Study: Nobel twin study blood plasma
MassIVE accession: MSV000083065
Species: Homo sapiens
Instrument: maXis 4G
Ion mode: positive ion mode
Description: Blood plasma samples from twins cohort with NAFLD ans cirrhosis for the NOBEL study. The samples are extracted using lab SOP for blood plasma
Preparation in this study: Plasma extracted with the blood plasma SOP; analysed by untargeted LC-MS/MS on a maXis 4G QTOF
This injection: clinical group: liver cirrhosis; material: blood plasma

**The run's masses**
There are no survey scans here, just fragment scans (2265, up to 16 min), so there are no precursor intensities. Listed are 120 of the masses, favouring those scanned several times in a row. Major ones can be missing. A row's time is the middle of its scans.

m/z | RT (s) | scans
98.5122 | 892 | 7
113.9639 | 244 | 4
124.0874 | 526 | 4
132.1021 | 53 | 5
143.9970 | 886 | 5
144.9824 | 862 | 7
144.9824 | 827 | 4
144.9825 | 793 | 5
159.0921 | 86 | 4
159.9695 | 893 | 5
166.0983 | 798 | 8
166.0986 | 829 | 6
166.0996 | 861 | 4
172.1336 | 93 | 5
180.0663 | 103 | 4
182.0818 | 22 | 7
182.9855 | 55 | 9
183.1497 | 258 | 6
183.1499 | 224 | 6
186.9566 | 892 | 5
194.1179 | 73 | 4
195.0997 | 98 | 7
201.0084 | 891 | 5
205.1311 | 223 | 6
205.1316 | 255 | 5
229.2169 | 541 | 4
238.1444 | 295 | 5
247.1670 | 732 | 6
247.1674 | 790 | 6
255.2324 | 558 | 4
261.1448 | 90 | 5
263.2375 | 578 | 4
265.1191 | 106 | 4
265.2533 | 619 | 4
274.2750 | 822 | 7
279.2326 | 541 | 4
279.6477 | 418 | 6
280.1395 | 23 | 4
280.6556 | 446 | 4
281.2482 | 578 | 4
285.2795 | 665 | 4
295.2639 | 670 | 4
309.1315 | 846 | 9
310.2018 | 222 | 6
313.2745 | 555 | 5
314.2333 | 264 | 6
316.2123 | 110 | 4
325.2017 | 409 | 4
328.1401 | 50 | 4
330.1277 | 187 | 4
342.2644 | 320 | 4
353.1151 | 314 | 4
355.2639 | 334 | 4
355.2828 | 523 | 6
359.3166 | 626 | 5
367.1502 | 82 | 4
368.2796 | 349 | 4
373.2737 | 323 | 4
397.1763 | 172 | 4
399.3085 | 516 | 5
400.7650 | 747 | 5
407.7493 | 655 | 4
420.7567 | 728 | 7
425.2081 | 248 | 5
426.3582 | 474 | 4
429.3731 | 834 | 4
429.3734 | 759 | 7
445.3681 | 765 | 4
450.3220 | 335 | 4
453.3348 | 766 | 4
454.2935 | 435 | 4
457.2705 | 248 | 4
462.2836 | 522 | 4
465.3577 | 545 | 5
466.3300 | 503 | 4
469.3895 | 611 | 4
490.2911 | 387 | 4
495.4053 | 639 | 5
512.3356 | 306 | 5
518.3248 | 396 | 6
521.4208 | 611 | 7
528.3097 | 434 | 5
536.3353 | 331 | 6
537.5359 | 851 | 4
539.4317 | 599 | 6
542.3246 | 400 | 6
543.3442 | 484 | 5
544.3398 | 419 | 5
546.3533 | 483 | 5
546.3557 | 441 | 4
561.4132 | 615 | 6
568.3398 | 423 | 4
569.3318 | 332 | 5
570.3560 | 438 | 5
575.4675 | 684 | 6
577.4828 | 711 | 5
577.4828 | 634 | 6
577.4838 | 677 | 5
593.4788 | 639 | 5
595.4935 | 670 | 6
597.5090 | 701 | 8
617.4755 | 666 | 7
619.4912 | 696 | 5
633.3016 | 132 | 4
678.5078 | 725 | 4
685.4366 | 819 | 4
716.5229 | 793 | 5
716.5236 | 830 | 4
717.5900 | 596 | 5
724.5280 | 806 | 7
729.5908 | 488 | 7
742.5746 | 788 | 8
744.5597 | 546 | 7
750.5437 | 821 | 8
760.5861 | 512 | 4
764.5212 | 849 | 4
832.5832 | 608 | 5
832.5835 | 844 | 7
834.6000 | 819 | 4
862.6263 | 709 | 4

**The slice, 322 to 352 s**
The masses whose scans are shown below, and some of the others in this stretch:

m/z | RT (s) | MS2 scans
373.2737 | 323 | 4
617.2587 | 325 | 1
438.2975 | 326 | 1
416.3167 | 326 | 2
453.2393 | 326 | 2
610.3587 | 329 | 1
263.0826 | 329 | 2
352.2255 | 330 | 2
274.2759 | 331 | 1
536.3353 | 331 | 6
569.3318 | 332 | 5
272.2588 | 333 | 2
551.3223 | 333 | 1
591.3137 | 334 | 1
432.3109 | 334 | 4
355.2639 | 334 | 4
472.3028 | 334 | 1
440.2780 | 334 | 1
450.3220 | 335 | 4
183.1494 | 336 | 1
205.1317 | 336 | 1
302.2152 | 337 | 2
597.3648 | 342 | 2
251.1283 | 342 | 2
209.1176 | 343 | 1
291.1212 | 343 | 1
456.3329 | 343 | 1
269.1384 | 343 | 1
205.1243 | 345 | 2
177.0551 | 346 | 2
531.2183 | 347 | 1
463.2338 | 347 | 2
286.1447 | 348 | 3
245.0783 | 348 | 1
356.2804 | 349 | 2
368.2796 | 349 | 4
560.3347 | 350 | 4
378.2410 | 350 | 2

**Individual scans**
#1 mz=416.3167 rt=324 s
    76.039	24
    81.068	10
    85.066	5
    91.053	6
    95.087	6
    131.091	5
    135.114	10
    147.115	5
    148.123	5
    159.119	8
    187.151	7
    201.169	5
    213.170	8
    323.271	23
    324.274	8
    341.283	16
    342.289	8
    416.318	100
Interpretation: Likely Glycolithocholic acid, CC(CCC(=O)NCC(=O)O)C1CCC2C3CCC4CC(O)CCC4(C)C3CCC12C or a close isomer (C26H43NO4, [M+H-H2O]+).

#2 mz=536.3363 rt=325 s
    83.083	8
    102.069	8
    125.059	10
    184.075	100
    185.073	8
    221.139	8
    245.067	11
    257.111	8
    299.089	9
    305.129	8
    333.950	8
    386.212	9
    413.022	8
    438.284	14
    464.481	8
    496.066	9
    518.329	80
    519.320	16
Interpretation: The ion is C26H51NO8P+. A better scan would help confirm this.

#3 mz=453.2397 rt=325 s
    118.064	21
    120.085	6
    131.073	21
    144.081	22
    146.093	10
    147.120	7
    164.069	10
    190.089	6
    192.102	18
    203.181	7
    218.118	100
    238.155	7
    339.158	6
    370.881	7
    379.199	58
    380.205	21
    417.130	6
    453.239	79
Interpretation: Likely formula C26H32N2O5 ([M+H]+, ion C26H33N2O5+). Class: Carboxylic acids and derivatives.
Possible structures for C26H32N2O5 [M+H]+ (probability):
CCOC(=O)CN1C(=O)C(NC(CCc2ccccc2)C(=O)OCC)CCc2ccccc21, p=0.44
CCOC(=O)C(CCc1ccccc1)NC1CCC(c2ccccc2)CN(CC(=O)O)C1=O, p=0.05
CCOC(=O)C(CCc1ccccc1)NC1CCCCc2ccccc2N(CC(=O)O)C1=O, p=0.04
something else, p=0.47
Peak assignments:
453.239 = C26H33N2O5+ (precursor)
339.158 = C21H23O4+ (C5H10N2O lost)
218.118 = C13H16NO2+
192.102 = C11H14NO2+
144.081 = C10H10N+
131.073 = C9H9N+•

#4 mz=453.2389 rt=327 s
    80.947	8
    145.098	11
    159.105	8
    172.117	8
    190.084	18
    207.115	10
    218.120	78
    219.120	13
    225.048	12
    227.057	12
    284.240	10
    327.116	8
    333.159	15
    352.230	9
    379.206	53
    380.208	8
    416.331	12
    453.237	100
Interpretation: Likely formula C26H32N2O5 ([M+H]+, ion C26H33N2O5+). Much of the strong signal is not assigned to this ion.

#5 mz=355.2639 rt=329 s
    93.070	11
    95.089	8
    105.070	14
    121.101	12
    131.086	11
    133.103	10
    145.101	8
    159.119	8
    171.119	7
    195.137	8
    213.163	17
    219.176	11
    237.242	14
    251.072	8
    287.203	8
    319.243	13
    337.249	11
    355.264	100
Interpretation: The ion is C24H35O2+.

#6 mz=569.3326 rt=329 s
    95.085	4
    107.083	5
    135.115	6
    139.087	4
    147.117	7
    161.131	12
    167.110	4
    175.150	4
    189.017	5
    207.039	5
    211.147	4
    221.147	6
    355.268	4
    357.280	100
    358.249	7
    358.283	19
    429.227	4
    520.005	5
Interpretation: Tentatively deoxycholic acid 3-glucuronide, CC(CCC(=O)O)C1CCC2C3CCC4CC(OC5OC(C(=O)O)C(O)C(O)C5O)CCC4(C)C3CC(O)C12C or a related isomer (C30H48O10, [M+H]+). Class: Steroids and steroid derivatives.
Peak assignments:
357.280 = C24H37O2+
147.117 = C11H15+
95.085 = C7H11+

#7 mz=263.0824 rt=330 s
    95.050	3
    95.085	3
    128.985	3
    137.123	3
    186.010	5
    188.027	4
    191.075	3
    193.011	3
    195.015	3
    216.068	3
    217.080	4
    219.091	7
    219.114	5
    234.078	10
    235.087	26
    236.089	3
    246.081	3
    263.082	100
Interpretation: Best ion formula, uncertain: C16H11N2O2+.

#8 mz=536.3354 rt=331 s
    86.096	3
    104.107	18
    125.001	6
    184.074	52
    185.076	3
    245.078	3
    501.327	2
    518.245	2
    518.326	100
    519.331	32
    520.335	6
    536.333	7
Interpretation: Likely formula C26H50NO8P ([M+H]+, ion C26H51NO8P+). Class: Glycerophospholipids.
Peak assignments:
518.326 = C26H49NO7P+ (H2O lost)
184.074 = C5H15NO4P+
125.001 = C2H6O4P+
104.107 = C5H14NO+

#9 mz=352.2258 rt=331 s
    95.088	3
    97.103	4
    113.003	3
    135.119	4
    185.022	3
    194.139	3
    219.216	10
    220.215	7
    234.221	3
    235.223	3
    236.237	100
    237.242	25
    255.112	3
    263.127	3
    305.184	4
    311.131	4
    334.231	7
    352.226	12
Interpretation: Best ion formula, uncertain: C16H35NO5P+. Much of the strong signal is not assigned to this ion.

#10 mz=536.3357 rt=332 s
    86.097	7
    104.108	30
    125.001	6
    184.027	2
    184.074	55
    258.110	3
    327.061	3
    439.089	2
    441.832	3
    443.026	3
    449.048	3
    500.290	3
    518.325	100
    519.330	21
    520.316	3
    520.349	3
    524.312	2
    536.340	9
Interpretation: Likely formula C26H50NO8P ([M+H]+, ion C26H51NO8P+). Class: Glycerophospholipids.
Peak assignments:
536.340 = C26H51NO8P+ (precursor)
518.325 = C26H49NO7P+ (H2O lost)
184.074 = C5H15NO4P+
104.108 = C5H14NO+
86.097 = C5H12N+

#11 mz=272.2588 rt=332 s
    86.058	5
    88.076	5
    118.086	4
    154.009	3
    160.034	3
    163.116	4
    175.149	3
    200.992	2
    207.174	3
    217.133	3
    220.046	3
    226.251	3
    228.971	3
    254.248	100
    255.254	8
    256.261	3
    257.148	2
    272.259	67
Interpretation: Likely formula C16H33NO2 ([M+H]+, ion C16H34NO2+). A better scan would help confirm this.
Peak assignments:
272.259 = C16H34NO2+ (precursor)
254.248 = C16H32NO+ (H2O lost)
118.086 = C5H12NO2+ (C11H22 lost)
88.076 = C4H10NO+ (C12H24O lost)

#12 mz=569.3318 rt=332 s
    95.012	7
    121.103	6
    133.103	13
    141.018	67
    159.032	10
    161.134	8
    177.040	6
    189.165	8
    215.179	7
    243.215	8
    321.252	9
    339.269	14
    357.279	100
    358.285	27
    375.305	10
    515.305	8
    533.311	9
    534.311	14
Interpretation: Likely formula C30H48O10 ([M+H]+, ion C30H49O10+). Class: Steroids and steroid derivatives.
Possible structures for C30H48O10 [M+H]+ (probability):
deoxycholoyl-24-O-(beta-glucuronate), CC(CCC(=O)OC1OC(C(=O)O)C(O)C(O)C1O)C1CCC2C3CCC4CC(O)CCC4(C)C3CC(O)C12C, p=0.06
chenodeoxycholoyl-24-O-(beta-glucuronate), CC(CCC(=O)OC1OC(C(=O)O)C(O)C(O)C1O)C1CCC2C3C(O)CC4CC(O)CCC4(C)C3CCC12C, p=0.05
something else, p=0.89
Peak assignments:
533.311 = C30H45O8+ (2 H2O lost)
375.305 = C28H39+
357.279 = C24H37O2+
339.269 = C24H35O+
215.179 = C16H23+
189.165 = C14H21+
177.040 = C6H9O6+
141.018 = C6H5O4+

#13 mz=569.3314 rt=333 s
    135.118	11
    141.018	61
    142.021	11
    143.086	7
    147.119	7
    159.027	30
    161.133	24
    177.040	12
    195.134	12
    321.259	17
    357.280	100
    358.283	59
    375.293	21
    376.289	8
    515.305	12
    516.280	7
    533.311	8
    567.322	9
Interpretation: Tentatively CC(CCC(=O)O)C1CCC2C3C(O)CC4CC(OC5OC(C(=O)O)C(O)C(O)C5O)CCC4(C)C3CCC12C or a related isomer (C30H48O10, [M+H]+). Class: Steroids and steroid derivatives.
Peak assignments:
533.311 = C30H45O8+ (2 H2O lost)
357.280 = C24H37O2+
177.040 = C6H9O6+
161.133 = C12H17+
143.086 = C11H11+
141.018 = C6H5O4+
135.118 = C10H15+

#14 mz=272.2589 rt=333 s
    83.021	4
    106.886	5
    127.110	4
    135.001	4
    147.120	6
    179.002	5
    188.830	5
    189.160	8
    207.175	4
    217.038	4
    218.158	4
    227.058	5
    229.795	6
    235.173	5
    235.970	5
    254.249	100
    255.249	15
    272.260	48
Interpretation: The ion is C16H34NO2+.
Peak assignments:
272.260 = C16H34NO2+ (precursor)
254.249 = C16H32NO+ (H2O lost)

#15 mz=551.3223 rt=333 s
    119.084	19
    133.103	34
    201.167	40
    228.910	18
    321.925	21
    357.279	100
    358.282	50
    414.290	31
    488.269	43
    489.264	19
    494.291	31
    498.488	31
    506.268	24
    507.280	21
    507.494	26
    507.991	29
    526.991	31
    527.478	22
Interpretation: The ion is C30H47O9+. A better scan would help confirm this. Much of the strong signal is not assigned to this ion.

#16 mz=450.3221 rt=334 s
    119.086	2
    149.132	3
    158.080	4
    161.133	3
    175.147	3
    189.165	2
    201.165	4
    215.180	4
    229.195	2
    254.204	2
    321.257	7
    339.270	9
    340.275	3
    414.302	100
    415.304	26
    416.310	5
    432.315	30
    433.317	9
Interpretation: [M+H]+, C26H43NO5, C1CC(C(C)CCC(=O)NCC(=O)O)C2(C)CCC3C(C(O)CC4CC(O)CCC43C)C12, Glycoursodeoxycholic acid [level 2] The isomer Glycohyodeoxycholic acid (CC(CCC(=O)NCC(=O)O)C1CCC2C3CC(O)C4CC(O)CCC4(C)C3CCC12C) fits about as well. (Lipids and lipid-like molecules > Steroids and steroid derivatives).
Peak assignments:
414.302 = C26H40NO3+ (2 H2O lost)
339.270 = C24H35O+
321.257 = C24H33+
229.195 = C17H25+
215.180 = C16H23+
161.133 = C12H17+

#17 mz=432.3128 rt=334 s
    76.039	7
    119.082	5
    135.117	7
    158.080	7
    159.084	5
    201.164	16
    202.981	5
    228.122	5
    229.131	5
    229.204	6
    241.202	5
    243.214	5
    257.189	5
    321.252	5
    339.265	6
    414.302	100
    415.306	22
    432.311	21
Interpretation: Elutes with scan 16, and together they fit one molecule, C26H43NO5, as [M+H]+ there and [M+H-H2O]+ here. That would make the ion C26H42NO4+.
Peak assignments:
432.311 = C26H42NO4+ (precursor)
414.302 = C26H40NO3+ (H2O lost)
201.164 = C15H21+
135.117 = C10H15+
76.039 = C2H6NO2+

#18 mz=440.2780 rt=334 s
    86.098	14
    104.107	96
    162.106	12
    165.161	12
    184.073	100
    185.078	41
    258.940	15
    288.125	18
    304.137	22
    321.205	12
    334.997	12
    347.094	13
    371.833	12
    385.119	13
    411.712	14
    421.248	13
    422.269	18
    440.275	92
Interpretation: [M+H]+ of LPC 12:0, C20H42NO7P (rule-based lipid annotation). Branching and the place of the chain on the backbone are not determined.
Peak assignments:
440.275 = C20H43NO7P+ (precursor)
422.269 = C20H41NO6P+ (H2O lost)
184.073 = C5H15NO4P+
104.107 = C5H14NO+

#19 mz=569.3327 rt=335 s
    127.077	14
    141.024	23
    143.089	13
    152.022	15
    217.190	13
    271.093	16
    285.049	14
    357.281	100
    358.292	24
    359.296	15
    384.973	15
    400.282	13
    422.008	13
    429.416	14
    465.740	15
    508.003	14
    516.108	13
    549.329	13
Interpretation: The ion is C30H49O10+. Much of the strong signal is not assigned to this ion.

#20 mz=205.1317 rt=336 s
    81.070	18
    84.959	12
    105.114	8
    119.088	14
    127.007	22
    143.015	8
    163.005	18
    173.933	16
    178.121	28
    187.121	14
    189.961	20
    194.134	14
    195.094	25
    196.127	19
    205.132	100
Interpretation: The ion is C10H18N2NaO+. Another ion of the same compound would help confirm this.

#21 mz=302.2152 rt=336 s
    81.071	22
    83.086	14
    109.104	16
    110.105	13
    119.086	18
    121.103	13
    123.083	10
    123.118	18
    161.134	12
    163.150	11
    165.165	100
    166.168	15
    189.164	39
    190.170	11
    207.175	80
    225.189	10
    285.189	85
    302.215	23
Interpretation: The ion is C16H32NO2S+.
Peak assignments:
302.215 = C16H32NO2S+ (precursor)
285.189 = C16H29O2S+ (NH3 lost)
207.175 = C14H23O+
189.164 = C14H21+
165.165 = C12H21+ (C4H11NO2S lost)
123.118 = C9H15+ (C7H17NO2S lost)
119.086 = C9H11+
83.086 = C6H11+

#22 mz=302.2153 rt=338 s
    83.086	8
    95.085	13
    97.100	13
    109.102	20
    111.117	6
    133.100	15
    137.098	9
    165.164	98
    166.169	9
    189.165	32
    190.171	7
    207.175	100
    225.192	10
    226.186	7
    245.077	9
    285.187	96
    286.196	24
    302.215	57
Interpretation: The ion is C16H32NO2S+.
Peak assignments:
302.215 = C16H32NO2S+ (precursor)
207.175 = C14H23O+
189.165 = C14H21+
165.164 = C12H21+ (C4H11NO2S lost)
111.117 = C8H15+ (C8H17NO2S lost)
109.102 = C8H13+ (C8H19NO2S lost)
97.100 = C7H13+
95.085 = C7H11+
83.086 = C6H11+

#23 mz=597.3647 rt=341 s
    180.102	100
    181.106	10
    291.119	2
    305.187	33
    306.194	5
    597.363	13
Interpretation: [M+H]+ of C33H48N4O6; best candidate, uncertain: Stercobilinogen, CCC1C(=O)NC(Cc2[nH]c(Cc3[nH]c(CC4NC(=O)C(C)C4CC)c(C)c3CCC(=O)O)c(CCC(=O)O)c2C)C1C. Class: Tetrapyrroles and derivatives.
Possible structures for C33H48N4O6 [M+H]+ (probability):
Stercobilinogen, CCC1C(=O)NC(Cc2[nH]c(Cc3[nH]c(CC4NC(=O)C(C)C4CC)c(C)c3CCC(=O)O)c(CCC(=O)O)c2C)C1C, p=0.50
something else, p=0.50
Peak assignments:
597.363 = C33H49N4O6+ (precursor)
305.187 = C17H25N2O3+
180.102 = C10H14NO2+

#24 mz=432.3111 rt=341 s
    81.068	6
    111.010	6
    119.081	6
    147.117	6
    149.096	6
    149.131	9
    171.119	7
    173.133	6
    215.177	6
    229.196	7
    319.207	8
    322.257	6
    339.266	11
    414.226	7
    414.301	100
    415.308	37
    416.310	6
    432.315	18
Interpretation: Comes out with scan 16, and the two masses fit one molecule, C26H43NO5, as [M+H]+ there and [M+H-H2O]+ here. That would make the ion C26H42NO4+.
Peak assignments:
432.315 = C26H42NO4+ (precursor)
415.308 = C26H41NO3+•
414.301 = C26H40NO3+ (H2O lost)
319.207 = C23H27O+
229.196 = C17H25+
173.133 = C13H17+
149.096 = C10H13O+
147.117 = C11H15+

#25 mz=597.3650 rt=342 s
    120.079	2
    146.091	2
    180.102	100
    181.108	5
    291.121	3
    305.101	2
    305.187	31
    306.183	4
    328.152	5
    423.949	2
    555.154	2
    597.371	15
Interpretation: Likely formula C33H48N4O6 ([M+H]+, ion C33H49N4O6+). Class: Tetrapyrroles and derivatives.
Possible structures for C33H48N4O6 [M+H]+ (probability):
Stercobilinogen, CCC1C(=O)NC(Cc2[nH]c(Cc3[nH]c(CC4NC(=O)C(C)C4CC)c(C)c3CCC(=O)O)c(CCC(=O)O)c2C)C1C, p=0.60
something else, p=0.40
Peak assignments:
597.371 = C33H49N4O6+ (precursor)
328.152 = C14H22N3O6+
305.187 = C17H25N2O3+
180.102 = C10H14NO2+

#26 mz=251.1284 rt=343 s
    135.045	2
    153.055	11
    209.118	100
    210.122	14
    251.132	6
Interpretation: The ion is C14H19O4+.
Possible structures (probability):
CCCCCc1oc(CCC(=O)O)c(C(=O)O)c1C as [M+H-H2O]+, p=0.12
(7-methoxy-2,2-dimethyl-3,4-dihydrochromen-6-yl) acetate, COc1cc2c(cc1OC(C)=O)CCC(C)(C)O2 as [M+H]+, p=0.10
something else, p=0.78
Peak assignments:
209.118 = C12H17O3+ (C2H2O lost)
153.055 = C8H9O3+ (C6H10O lost)

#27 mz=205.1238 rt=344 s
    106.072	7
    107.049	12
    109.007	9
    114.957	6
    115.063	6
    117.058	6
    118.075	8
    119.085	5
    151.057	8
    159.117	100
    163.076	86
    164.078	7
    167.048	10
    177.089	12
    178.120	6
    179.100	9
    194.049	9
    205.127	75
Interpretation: Neutral losses: C3H6 to 163.076, CH2O2 to 159.117. By mass alone: 159.117 C12H15+, 119.085 C9H11+.

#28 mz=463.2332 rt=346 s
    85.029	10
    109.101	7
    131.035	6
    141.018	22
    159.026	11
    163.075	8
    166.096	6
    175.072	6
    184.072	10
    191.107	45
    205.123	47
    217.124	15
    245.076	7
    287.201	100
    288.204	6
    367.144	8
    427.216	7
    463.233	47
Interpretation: The ion is C25H35O8+.
Peak assignments:
463.233 = C25H35O8+ (precursor)
287.201 = C19H27O2+ (C6H8O6 lost)
205.123 = C13H17O2+
191.107 = C12H15O2+
163.075 = C10H11O2+
141.018 = C6H5O4+
109.101 = C8H13+
85.029 = C4H5O2+

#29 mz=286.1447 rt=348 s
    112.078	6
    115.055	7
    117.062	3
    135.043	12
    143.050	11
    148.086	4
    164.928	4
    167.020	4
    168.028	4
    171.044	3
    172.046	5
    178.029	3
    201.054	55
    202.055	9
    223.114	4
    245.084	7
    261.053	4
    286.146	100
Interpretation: The ion is C17H20NO3+. Class: Benzodioxoles.
Peak assignments:
286.146 = C17H20NO3+ (precursor)
201.054 = C12H9O3+ (C5H11N lost)
171.044 = C11H7O2+ (C6H13NO lost)
143.050 = C10H7O+ (C7H13NO2 lost)
115.055 = C9H7+ (C8H13NO3 lost)

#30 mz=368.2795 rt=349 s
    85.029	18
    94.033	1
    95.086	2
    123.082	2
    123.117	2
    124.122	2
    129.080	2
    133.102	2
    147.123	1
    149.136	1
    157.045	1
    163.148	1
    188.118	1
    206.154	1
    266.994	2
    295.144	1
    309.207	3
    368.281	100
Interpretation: The ion is C21H38NO4+. Class: Fatty Acyls.
Peak assignments:
368.281 = C21H38NO4+ (precursor)
309.207 = C18H29O4+ (C3H9N lost)
206.154 = C13H20NO+ (C8H18O3 lost)
163.148 = C12H19+
133.102 = C10H13+
123.117 = C9H15+
95.086 = C7H11+
85.029 = C4H5O2+

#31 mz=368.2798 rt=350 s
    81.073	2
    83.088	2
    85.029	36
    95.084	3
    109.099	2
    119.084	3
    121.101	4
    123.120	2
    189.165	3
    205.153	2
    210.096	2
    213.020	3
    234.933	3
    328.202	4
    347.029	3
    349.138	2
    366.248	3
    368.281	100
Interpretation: The ion is C21H38NO4+. Class: Fatty Acyls.
Peak assignments:
368.281 = C21H38NO4+ (precursor)
189.165 = C14H21+ (C7H17NO4 lost)
121.101 = C9H13+
85.029 = C4H5O2+

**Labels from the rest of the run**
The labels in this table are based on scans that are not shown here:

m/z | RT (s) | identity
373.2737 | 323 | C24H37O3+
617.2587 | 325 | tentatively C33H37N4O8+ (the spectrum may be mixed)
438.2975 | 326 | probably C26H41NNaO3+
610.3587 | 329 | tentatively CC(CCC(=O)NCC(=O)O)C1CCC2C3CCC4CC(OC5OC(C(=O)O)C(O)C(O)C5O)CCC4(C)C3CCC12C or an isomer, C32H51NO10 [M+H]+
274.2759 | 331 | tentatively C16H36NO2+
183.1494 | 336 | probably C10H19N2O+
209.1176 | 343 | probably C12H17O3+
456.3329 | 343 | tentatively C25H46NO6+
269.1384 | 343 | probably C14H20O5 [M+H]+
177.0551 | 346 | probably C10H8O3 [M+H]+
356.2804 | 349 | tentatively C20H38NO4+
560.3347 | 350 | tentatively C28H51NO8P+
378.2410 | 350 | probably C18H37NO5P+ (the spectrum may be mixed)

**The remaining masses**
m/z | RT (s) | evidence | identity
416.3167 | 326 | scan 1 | likely Glycolithocholic acid or an isomer, C26H43NO4 [M+H-H2O]+
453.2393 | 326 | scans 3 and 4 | probably C26H32N2O5 [M+H]+
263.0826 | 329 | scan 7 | tentatively C16H11N2O2+
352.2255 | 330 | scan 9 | tentatively C16H35NO5P+ (the spectrum may be mixed)
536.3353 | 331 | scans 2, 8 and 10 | probably C26H50NO8P [M+H]+
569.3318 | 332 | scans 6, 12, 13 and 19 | tentatively deoxycholic acid 3-glucuronide or an isomer, C30H48O10 [M+H]+
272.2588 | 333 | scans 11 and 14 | probably C16H33NO2 [M+H]+
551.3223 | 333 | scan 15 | probably C30H47O9+ (the spectrum may be mixed)
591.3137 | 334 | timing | probably [M+Na]+ of the molecule that gives 569.3318 (tentatively deoxycholic acid 3-glucuronide or an isomer)
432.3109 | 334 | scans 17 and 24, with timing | probably [M+H-H2O]+ of the molecule that gives 450.3220 (putatively Glycoursodeoxycholic acid or an isomer)
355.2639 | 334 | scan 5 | probably C24H35O2+
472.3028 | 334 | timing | probably [M+Na]+ of the molecule that gives 450.3220 (putatively Glycoursodeoxycholic acid or an isomer)
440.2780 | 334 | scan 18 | LPC 12:0, C20H42NO7P [M+H]+
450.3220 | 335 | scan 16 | putatively Glycoursodeoxycholic acid or an isomer, C26H43NO5 [M+H]+
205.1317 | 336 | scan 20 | probably C10H18N2NaO+
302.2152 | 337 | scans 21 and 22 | C16H32NO2S+
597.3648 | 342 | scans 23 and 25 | tentatively Stercobilinogen, C33H48N4O6 [M+H]+
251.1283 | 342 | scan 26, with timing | probably [M+H-H2O]+ of the molecule that gives 269.1384 (C14H20O5)
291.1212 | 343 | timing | probably [M+Na]+ of the molecule that gives 269.1384 (C14H20O5)
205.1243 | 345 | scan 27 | no label
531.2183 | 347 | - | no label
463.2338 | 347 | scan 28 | C25H35O8+
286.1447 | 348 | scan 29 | C17H20NO3+
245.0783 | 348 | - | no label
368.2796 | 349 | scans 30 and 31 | C21H38NO4+

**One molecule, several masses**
- At 332 s, 2 masses probably come from one molecule, tentatively deoxycholic acid 3-glucuronide or an isomer (C30H48O10): 569.3318 [M+H]+ and 591.3137 [M+Na]+.
- At 335 s, 3 masses probably come from one molecule, putatively Glycoursodeoxycholic acid or an isomer (C26H43NO5): 450.3220 [M+H]+, 472.3028 [M+Na]+ and 432.3109 [M+H-H2O]+.
- At 343 s, 3 masses probably come from one molecule, C14H20O5: 269.1384 [M+H]+, 291.1212 [M+Na]+ and 251.1283 [M+H-H2O]+.